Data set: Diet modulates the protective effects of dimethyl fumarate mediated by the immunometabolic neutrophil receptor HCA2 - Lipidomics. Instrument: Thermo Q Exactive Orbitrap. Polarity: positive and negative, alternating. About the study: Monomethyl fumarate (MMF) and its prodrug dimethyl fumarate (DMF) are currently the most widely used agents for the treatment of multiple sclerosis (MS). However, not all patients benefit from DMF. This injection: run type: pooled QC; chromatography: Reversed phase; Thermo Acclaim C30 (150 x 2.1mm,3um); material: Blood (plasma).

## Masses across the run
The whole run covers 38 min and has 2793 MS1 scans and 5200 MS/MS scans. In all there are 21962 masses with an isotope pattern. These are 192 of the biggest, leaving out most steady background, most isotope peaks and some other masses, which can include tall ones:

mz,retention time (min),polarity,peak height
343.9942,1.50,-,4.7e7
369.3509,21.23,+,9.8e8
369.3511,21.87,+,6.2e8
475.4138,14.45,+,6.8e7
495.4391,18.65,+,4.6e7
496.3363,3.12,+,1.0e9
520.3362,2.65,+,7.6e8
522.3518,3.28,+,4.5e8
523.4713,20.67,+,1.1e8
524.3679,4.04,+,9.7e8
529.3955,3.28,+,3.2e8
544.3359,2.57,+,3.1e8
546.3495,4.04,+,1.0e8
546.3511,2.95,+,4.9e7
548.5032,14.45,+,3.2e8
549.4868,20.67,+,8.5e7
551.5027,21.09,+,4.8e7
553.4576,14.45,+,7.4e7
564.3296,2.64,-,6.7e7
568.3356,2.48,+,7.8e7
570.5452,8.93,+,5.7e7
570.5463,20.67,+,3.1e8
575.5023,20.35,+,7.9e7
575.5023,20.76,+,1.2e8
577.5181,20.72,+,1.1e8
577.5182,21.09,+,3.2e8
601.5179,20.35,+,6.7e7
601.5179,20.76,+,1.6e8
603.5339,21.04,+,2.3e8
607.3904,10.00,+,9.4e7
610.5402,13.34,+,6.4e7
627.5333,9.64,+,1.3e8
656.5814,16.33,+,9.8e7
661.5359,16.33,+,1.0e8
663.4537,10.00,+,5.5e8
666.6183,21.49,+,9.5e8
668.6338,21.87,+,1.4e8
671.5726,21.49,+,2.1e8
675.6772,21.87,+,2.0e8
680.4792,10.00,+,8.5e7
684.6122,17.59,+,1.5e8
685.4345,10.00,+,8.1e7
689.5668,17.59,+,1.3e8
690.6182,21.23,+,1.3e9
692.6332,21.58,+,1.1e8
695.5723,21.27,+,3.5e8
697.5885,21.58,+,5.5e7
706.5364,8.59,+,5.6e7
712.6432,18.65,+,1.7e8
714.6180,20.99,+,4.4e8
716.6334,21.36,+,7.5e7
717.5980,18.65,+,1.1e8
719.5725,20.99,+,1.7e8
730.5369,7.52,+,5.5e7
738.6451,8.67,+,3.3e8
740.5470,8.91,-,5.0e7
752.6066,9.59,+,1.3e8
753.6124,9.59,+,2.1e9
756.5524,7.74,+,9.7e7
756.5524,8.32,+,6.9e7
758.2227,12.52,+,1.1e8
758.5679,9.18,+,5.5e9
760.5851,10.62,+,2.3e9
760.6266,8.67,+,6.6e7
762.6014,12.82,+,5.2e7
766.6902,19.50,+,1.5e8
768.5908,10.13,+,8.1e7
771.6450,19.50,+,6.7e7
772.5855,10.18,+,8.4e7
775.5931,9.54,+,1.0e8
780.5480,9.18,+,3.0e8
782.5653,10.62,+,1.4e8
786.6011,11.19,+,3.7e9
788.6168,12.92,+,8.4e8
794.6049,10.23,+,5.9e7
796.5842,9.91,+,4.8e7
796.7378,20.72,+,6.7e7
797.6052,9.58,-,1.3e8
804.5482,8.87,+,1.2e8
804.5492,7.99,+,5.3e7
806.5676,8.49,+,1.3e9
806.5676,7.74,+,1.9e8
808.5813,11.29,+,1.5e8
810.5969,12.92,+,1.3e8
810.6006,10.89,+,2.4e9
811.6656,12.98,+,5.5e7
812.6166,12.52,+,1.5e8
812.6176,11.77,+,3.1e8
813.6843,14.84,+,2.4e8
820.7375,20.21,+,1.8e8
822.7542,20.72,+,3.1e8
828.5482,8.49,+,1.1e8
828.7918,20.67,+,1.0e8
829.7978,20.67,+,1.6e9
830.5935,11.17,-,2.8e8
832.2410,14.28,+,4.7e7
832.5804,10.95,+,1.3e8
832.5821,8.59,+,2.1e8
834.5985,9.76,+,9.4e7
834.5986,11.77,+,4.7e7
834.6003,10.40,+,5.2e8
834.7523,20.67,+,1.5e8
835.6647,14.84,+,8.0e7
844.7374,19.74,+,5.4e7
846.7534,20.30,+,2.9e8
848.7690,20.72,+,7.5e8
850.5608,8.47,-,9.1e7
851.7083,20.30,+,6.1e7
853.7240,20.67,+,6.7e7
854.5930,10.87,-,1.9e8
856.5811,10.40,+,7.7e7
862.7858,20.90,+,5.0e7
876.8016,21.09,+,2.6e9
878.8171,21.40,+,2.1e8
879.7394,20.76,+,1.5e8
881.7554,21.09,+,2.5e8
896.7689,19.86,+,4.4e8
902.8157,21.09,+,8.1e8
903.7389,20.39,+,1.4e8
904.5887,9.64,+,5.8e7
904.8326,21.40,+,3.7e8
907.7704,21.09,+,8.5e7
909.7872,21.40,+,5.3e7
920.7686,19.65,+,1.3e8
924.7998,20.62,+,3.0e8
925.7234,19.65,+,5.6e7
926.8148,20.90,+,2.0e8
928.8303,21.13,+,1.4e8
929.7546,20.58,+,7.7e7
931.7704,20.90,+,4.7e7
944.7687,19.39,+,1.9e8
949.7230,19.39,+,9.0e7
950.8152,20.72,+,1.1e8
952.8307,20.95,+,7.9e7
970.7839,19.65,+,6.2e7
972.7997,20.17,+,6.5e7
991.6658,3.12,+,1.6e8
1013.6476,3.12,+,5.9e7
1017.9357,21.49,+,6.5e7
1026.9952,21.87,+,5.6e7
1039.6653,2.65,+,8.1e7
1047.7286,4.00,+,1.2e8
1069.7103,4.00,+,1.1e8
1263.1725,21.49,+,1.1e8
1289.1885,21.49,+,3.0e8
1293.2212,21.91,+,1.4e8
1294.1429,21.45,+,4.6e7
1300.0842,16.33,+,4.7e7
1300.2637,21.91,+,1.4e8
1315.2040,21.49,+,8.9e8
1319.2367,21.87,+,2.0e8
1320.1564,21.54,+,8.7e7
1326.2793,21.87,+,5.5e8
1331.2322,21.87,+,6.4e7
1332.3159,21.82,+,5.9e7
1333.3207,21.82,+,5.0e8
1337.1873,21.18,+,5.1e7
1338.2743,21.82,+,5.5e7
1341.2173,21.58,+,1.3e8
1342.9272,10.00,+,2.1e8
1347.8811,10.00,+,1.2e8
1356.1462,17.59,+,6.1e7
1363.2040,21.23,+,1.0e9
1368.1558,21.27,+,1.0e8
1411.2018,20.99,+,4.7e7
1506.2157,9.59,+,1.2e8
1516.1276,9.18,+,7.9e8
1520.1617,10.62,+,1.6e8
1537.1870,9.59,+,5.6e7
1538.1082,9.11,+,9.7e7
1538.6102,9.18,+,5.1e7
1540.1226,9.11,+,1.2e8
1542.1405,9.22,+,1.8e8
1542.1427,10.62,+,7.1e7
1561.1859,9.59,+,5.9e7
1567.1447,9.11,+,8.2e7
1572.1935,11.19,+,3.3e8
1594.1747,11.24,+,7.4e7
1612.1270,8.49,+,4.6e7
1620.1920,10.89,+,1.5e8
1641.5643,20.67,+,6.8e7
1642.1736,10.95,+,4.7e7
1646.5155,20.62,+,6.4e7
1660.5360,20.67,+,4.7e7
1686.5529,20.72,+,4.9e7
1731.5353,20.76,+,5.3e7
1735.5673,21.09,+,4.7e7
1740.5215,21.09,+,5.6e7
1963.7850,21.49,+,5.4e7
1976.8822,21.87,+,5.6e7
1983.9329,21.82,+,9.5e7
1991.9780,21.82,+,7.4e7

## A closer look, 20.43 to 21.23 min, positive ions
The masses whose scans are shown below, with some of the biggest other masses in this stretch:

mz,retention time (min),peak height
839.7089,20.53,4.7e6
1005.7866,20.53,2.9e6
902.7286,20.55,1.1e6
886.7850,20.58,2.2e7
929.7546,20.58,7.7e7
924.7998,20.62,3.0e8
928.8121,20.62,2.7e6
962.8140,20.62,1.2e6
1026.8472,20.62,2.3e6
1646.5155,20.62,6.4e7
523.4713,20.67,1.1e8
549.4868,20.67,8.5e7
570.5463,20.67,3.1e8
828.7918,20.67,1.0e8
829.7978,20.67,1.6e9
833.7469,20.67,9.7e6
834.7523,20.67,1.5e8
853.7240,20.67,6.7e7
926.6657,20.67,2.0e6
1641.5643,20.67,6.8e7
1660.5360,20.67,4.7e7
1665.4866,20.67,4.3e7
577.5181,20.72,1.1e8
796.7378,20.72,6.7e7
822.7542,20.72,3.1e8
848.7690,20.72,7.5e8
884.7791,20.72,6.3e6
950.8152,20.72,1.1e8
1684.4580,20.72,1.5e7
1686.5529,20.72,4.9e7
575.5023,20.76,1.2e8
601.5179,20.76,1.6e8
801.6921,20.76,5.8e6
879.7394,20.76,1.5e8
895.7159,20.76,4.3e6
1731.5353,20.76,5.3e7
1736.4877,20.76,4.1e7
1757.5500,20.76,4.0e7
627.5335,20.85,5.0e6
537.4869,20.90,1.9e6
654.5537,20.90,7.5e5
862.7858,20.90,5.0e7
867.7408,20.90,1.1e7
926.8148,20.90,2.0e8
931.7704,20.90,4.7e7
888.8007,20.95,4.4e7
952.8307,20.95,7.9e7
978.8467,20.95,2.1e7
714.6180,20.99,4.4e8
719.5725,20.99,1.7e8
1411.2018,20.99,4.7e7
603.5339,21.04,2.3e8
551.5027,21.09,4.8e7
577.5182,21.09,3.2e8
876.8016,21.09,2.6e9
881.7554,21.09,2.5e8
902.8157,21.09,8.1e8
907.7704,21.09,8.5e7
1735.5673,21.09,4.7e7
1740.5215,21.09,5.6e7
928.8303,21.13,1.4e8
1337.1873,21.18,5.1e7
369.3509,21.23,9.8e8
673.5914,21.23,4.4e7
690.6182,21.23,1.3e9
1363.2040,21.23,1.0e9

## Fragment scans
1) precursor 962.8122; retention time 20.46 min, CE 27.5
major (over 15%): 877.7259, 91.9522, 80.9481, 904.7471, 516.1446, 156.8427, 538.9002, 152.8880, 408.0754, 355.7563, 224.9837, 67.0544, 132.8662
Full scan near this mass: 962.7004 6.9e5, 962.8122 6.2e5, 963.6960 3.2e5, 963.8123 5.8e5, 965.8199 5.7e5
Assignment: Best ion formula, uncertain: C62H108NO6+. A better scan would help confirm this. Much of the strong signal is not assigned to this ion. The spectrum may be mixed.

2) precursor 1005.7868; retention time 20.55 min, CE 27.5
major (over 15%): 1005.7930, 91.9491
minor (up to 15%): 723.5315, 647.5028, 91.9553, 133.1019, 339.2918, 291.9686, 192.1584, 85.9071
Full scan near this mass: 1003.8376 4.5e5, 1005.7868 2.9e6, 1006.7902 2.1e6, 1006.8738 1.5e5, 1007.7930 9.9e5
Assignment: Ion formula C65H106NaO6+; adduct and structure open. This ion alone may not settle the call.

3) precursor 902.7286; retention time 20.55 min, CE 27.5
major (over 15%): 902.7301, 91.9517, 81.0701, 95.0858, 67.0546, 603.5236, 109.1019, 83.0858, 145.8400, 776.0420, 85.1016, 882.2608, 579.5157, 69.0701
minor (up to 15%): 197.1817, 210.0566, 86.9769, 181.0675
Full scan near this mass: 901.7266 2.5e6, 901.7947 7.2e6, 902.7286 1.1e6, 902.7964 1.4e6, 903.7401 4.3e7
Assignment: No confident match or formula. The spectrum may be mixed.

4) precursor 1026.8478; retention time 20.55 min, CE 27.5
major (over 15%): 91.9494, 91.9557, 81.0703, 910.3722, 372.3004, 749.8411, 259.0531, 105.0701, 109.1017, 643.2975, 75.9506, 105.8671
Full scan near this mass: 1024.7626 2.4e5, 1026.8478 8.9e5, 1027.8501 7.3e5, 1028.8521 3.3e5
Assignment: Peaks explained: 109.1017 C8H13+, 105.0701 C8H9+, 81.0703 C6H9+. Best ion formula, uncertain: C67H112NO6+. Much of the strong signal is not assigned to this ion.

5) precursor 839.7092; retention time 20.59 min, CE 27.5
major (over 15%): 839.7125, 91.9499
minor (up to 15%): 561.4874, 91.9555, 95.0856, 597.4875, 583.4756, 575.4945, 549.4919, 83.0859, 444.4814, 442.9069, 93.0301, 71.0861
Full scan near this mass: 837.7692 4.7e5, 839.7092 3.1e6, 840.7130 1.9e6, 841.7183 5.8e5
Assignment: Ion formula C52H96NaO6+; adduct and structure open. This ion alone may not settle the call.

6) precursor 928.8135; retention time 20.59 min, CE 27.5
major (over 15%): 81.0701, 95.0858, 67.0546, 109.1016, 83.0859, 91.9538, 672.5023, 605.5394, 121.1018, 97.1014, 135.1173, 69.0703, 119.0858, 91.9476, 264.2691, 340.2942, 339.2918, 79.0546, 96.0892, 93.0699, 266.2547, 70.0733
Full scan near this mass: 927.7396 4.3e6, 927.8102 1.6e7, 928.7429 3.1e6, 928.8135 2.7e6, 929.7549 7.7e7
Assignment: Unknown. The spectrum may be mixed.

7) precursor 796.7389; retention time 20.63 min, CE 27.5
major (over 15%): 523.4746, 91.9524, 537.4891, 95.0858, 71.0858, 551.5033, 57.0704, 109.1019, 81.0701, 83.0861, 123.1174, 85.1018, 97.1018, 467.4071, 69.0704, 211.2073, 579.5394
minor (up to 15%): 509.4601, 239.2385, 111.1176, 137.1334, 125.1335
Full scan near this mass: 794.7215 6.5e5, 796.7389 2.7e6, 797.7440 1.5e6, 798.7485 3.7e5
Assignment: Assigned product ions: 537.4891 C34H65O4+, 523.4746 C33H63O4+. Level 3: TG 46:0 | C49H94O6 | [M+NH4]+.

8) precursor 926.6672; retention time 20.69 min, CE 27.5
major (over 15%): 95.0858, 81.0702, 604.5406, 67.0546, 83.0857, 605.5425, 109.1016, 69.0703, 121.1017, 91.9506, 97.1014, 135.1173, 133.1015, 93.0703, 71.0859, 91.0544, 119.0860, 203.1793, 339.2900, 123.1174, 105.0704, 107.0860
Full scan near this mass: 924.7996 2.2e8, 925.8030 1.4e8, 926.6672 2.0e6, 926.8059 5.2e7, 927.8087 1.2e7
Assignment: No confident match or formula. The spectrum may be mixed.

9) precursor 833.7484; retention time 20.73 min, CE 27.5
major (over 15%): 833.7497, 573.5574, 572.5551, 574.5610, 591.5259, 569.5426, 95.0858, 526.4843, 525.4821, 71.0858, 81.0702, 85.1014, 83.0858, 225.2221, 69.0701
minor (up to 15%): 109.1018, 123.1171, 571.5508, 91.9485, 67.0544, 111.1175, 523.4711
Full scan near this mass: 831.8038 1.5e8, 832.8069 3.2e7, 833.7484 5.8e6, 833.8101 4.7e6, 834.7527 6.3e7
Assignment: No confident match or formula.

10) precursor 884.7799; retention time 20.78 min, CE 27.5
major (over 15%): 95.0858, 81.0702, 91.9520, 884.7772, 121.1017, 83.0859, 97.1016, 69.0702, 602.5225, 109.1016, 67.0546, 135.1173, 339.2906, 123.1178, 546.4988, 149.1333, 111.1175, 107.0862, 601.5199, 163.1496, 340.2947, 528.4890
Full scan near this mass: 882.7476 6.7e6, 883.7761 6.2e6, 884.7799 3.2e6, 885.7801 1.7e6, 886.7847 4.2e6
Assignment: Best ion formula, uncertain: C57H103O6+.

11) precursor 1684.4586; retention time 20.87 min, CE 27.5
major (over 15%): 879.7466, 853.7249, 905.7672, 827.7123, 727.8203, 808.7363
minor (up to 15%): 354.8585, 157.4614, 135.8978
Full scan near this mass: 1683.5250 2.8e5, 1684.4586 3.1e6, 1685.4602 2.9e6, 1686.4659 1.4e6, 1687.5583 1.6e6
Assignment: Ion formula C106H196NaO12+; adduct and structure open. This ion alone may not settle the call. Much of the strong signal is not assigned to this ion.

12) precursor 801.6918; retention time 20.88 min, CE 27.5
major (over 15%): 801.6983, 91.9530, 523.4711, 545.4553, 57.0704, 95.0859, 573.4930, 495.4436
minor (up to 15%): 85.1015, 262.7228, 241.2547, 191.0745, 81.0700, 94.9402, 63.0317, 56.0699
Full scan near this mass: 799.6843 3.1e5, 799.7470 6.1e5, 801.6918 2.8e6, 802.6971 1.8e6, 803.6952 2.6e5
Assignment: This mass peaks at the same time as that of scan 7, and together they fit one molecule, C49H94O6, as [M+NH4]+ there and [M+Na]+ here. That would make the ion C49H94NaO6+.

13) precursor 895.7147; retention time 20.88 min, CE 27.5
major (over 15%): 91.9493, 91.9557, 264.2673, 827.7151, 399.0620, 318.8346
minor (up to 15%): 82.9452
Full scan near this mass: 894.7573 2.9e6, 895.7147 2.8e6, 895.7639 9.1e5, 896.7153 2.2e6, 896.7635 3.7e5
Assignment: Best ion formula, uncertain: C55H100KO6+. This ion alone may not settle the call. Much of the strong signal is not assigned to this ion.

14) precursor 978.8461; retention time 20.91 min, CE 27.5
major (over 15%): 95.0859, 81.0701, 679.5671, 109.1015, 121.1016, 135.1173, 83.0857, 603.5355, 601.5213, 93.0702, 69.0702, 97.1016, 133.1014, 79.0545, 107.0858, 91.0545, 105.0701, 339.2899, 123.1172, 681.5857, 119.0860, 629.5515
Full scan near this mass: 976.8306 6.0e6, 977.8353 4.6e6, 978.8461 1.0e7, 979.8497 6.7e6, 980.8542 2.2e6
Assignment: Best ion formula, uncertain: C63H110NO6+.

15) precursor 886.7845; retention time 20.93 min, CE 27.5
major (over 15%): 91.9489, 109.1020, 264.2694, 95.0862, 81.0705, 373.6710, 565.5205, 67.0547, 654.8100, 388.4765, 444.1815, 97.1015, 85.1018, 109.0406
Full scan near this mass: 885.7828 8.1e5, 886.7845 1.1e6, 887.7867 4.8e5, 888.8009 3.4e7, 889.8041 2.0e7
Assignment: Ion formula C56H104NO6+; adduct and structure open. Likely class: Glycerolipids. A better scan would help confirm this.

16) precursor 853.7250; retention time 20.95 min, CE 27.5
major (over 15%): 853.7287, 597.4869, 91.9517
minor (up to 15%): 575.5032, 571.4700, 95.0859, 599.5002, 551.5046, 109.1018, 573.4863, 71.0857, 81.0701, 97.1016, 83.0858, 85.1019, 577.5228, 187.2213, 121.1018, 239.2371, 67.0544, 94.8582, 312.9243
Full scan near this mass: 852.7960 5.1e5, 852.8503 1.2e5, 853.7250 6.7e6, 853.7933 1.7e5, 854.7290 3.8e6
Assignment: Best ion formula, uncertain: C55H97O6+.

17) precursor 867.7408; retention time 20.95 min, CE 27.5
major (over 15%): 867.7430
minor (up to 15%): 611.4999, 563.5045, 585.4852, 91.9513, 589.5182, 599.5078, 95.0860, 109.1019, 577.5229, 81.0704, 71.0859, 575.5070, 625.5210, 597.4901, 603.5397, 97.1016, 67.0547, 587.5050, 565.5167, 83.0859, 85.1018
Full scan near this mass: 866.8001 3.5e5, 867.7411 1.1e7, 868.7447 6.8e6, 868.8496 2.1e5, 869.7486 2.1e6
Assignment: C54H100NaO6+; most likely C54H100O6 as [M+Na]+. No structure assigned. Likely class: Glycerolipids.

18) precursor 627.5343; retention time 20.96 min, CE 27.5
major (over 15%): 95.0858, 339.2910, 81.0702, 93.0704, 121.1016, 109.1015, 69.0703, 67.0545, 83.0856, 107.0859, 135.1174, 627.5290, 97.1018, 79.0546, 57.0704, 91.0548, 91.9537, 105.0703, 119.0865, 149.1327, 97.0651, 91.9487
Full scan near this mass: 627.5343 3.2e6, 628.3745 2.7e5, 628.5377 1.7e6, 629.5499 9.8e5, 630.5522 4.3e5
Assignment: Best ion formula, uncertain: C41H71O4+.

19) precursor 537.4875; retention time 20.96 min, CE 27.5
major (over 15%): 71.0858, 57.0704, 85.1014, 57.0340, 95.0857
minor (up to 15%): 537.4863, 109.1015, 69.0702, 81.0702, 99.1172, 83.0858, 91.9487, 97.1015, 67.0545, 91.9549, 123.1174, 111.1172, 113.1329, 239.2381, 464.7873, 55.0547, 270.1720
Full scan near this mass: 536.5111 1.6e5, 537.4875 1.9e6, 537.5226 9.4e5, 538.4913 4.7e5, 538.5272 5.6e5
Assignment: Best ion formula, uncertain: C34H65O4+.

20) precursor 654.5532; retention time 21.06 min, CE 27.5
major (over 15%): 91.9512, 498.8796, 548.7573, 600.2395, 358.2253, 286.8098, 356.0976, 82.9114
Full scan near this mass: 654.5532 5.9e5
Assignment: Reads as inorganic or metal-containing ion.

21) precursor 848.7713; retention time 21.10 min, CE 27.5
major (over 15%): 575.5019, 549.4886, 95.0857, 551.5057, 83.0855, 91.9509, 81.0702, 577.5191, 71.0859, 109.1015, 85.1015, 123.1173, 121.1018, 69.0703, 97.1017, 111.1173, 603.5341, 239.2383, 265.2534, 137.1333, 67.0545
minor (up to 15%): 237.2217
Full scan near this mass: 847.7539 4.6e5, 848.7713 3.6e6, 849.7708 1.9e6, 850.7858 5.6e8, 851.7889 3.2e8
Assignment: Lipid: TG 50:2 (C53H98O6, [M+NH4]+).

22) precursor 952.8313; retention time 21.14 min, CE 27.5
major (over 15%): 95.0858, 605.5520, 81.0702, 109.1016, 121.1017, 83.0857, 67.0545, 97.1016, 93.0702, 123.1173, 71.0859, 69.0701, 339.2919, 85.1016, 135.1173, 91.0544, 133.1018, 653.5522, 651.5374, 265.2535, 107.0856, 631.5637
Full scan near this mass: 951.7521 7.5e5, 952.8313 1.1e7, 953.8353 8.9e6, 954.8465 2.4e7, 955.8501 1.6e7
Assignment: Lipid: TG 58:6 (C61H106O6, [M+NH4]+).

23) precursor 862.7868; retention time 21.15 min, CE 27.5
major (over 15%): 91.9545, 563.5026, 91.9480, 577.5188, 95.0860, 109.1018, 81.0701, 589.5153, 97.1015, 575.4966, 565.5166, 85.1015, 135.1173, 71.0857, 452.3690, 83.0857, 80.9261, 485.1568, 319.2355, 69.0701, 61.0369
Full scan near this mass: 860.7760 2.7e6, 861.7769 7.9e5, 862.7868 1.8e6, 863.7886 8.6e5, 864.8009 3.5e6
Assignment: Comes out with scan 17, and together they fit one molecule, C54H100O6, as [M+Na]+ there and [M+NH4]+ here. The ion is then C54H104NO6+.

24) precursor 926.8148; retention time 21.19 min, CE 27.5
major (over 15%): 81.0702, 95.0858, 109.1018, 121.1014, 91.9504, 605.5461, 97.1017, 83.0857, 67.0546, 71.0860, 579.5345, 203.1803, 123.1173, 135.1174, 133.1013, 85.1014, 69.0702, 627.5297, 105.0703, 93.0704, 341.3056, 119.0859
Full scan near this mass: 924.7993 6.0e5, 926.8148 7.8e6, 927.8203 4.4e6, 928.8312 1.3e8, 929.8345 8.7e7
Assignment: Best ion formula, uncertain: C59H108NO6+.

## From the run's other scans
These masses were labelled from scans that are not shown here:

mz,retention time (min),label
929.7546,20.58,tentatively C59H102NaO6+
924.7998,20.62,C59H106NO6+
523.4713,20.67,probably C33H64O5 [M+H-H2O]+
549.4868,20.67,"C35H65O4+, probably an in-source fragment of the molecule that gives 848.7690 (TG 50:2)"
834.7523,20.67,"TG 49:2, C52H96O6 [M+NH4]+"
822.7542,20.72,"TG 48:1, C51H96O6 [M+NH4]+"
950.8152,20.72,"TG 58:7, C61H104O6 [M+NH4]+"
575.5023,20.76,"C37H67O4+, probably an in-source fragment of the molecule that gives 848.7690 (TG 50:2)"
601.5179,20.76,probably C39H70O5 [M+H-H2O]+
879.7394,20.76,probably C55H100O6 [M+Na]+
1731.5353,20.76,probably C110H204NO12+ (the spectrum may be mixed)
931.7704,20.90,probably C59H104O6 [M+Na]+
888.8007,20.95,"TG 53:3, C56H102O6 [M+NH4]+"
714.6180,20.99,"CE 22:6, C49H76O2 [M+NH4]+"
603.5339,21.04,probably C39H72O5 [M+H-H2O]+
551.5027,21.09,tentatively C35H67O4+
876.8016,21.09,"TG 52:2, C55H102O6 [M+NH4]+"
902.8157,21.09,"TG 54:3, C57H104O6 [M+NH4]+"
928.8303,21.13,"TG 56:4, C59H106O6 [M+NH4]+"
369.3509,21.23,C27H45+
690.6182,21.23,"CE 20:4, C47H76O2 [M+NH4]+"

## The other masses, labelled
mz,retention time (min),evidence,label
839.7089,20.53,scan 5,probably C52H96NaO6+
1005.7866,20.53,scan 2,probably C65H106NaO6+
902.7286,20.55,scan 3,unknown
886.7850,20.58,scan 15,probably C56H104NO6+
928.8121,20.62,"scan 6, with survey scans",probably an isotope peak of 927.8098
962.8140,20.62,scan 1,tentatively C62H108NO6+ (the spectrum may be mixed)
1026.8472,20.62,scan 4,tentatively C67H112NO6+ (the spectrum may be mixed)
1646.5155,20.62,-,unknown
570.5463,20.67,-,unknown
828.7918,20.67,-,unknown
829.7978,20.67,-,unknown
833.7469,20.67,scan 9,unknown
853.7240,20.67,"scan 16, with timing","tentatively C55H97O6+, though it may just be [M+Na]+ of the molecule that gives 848.7690 (TG 50:2)"
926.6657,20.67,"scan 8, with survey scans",probably an isotope peak of 924.6639
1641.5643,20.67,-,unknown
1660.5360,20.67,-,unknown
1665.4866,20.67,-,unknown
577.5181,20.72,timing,probably an in-source fragment of the molecule that gives 848.7690 (TG 50:2)
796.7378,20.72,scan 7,"TG 46:0, C49H94O6 [M+NH4]+"
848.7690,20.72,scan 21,"TG 50:2, C53H98O6 [M+NH4]+"
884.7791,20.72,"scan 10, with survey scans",probably an isotope peak of 883.7748
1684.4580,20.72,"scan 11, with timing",probably [2M+Na]+ of the molecule that gives 848.7690 (TG 50:2)
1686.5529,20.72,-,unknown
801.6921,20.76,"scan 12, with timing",probably [M+Na]+ of the molecule that gives 796.7378 (TG 46:0)
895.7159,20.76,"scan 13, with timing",probably [M+K]+ of the molecule that gives 879.7394 (C55H100O6)
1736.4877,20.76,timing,probably [2M+Na]+ of the molecule that gives 879.7394 (C55H100O6)
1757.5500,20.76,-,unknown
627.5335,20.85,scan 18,tentatively C41H71O4+
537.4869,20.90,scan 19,tentatively C34H65O4+
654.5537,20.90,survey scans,probably an isotope peak of 653.5501
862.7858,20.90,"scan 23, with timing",probably [M+NH4]+ of the molecule that gives 867.7408 (C54H100O6)
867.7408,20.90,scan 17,probably C54H100O6 [M+Na]+
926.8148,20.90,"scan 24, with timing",probably [M+NH4]+ of the molecule that gives 931.7704 (C59H104O6)
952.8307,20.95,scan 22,"TG 58:6, C61H106O6 [M+NH4]+"
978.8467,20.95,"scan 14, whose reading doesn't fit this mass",unknown
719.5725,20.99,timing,probably [M+Na]+ of the molecule that gives 714.6180 (CE 22:6)
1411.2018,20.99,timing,probably [2M+NH4]+ of the molecule that gives 714.6180 (CE 22:6)
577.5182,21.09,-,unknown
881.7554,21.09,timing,probably [M+Na]+ of the molecule that gives 876.8016 (TG 52:2)
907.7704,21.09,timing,probably [M+Na]+ of the molecule that gives 902.8157 (TG 54:3)
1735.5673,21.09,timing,probably [2M+NH4]+ of the molecule that gives 876.8016 (TG 52:2)
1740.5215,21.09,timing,probably [2M+Na]+ of the molecule that gives 876.8016 (TG 52:2)
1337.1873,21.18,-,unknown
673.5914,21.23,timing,probably [M+H]+ of the molecule that gives 690.6182 (CE 20:4)
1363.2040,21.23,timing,probably [2M+NH4]+ of the molecule that gives 690.6182 (CE 20:4)

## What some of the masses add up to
- At 20.72 min, 5 masses probably come from one molecule, TG 50:2 (C53H98O6): 848.7690 [M+NH4]+, 1684.4580 [2M+Na]+, 549.4868 fragment, 575.5023 fragment and 577.5181 fragment.
- At 20.72 min, 2 masses probably come from one molecule, TG 46:0 (C49H94O6): 796.7378 [M+NH4]+ and 801.6921 [M+Na]+.
- At 20.76 min, 3 masses probably come from one molecule, C55H100O6: 879.7394 [M+Na]+, 895.7159 [M+K]+ and 1736.4877 [2M+Na]+.
- At 20.90 min, 2 masses probably come from one molecule, C54H100O6: 867.7408 [M+Na]+ and 862.7858 [M+NH4]+.
- At 20.90 min, 2 masses probably come from one molecule, C59H104O6: 931.7704 [M+Na]+ and 926.8148 [M+NH4]+.
- At 20.99 min, 3 masses probably come from one molecule, CE 22:6 (C49H76O2): 714.6180 [M+NH4]+, 719.5725 [M+Na]+ and 1411.2018 [2M+NH4]+.
- At 21.09 min, 4 masses probably come from one molecule, TG 52:2 (C55H102O6): 876.8016 [M+NH4]+, 881.7554 [M+Na]+, 1740.5215 [2M+Na]+ and 1735.5673 [2M+NH4]+.
- At 21.09 min, 2 masses probably come from one molecule, TG 54:3 (C57H104O6): 902.8157 [M+NH4]+ and 907.7704 [M+Na]+.
- At 21.23 min, 3 masses probably come from one molecule, CE 20:4 (C47H76O2): 690.6182 [M+NH4]+, 673.5914 [M+H]+ and 1363.2040 [2M+NH4]+.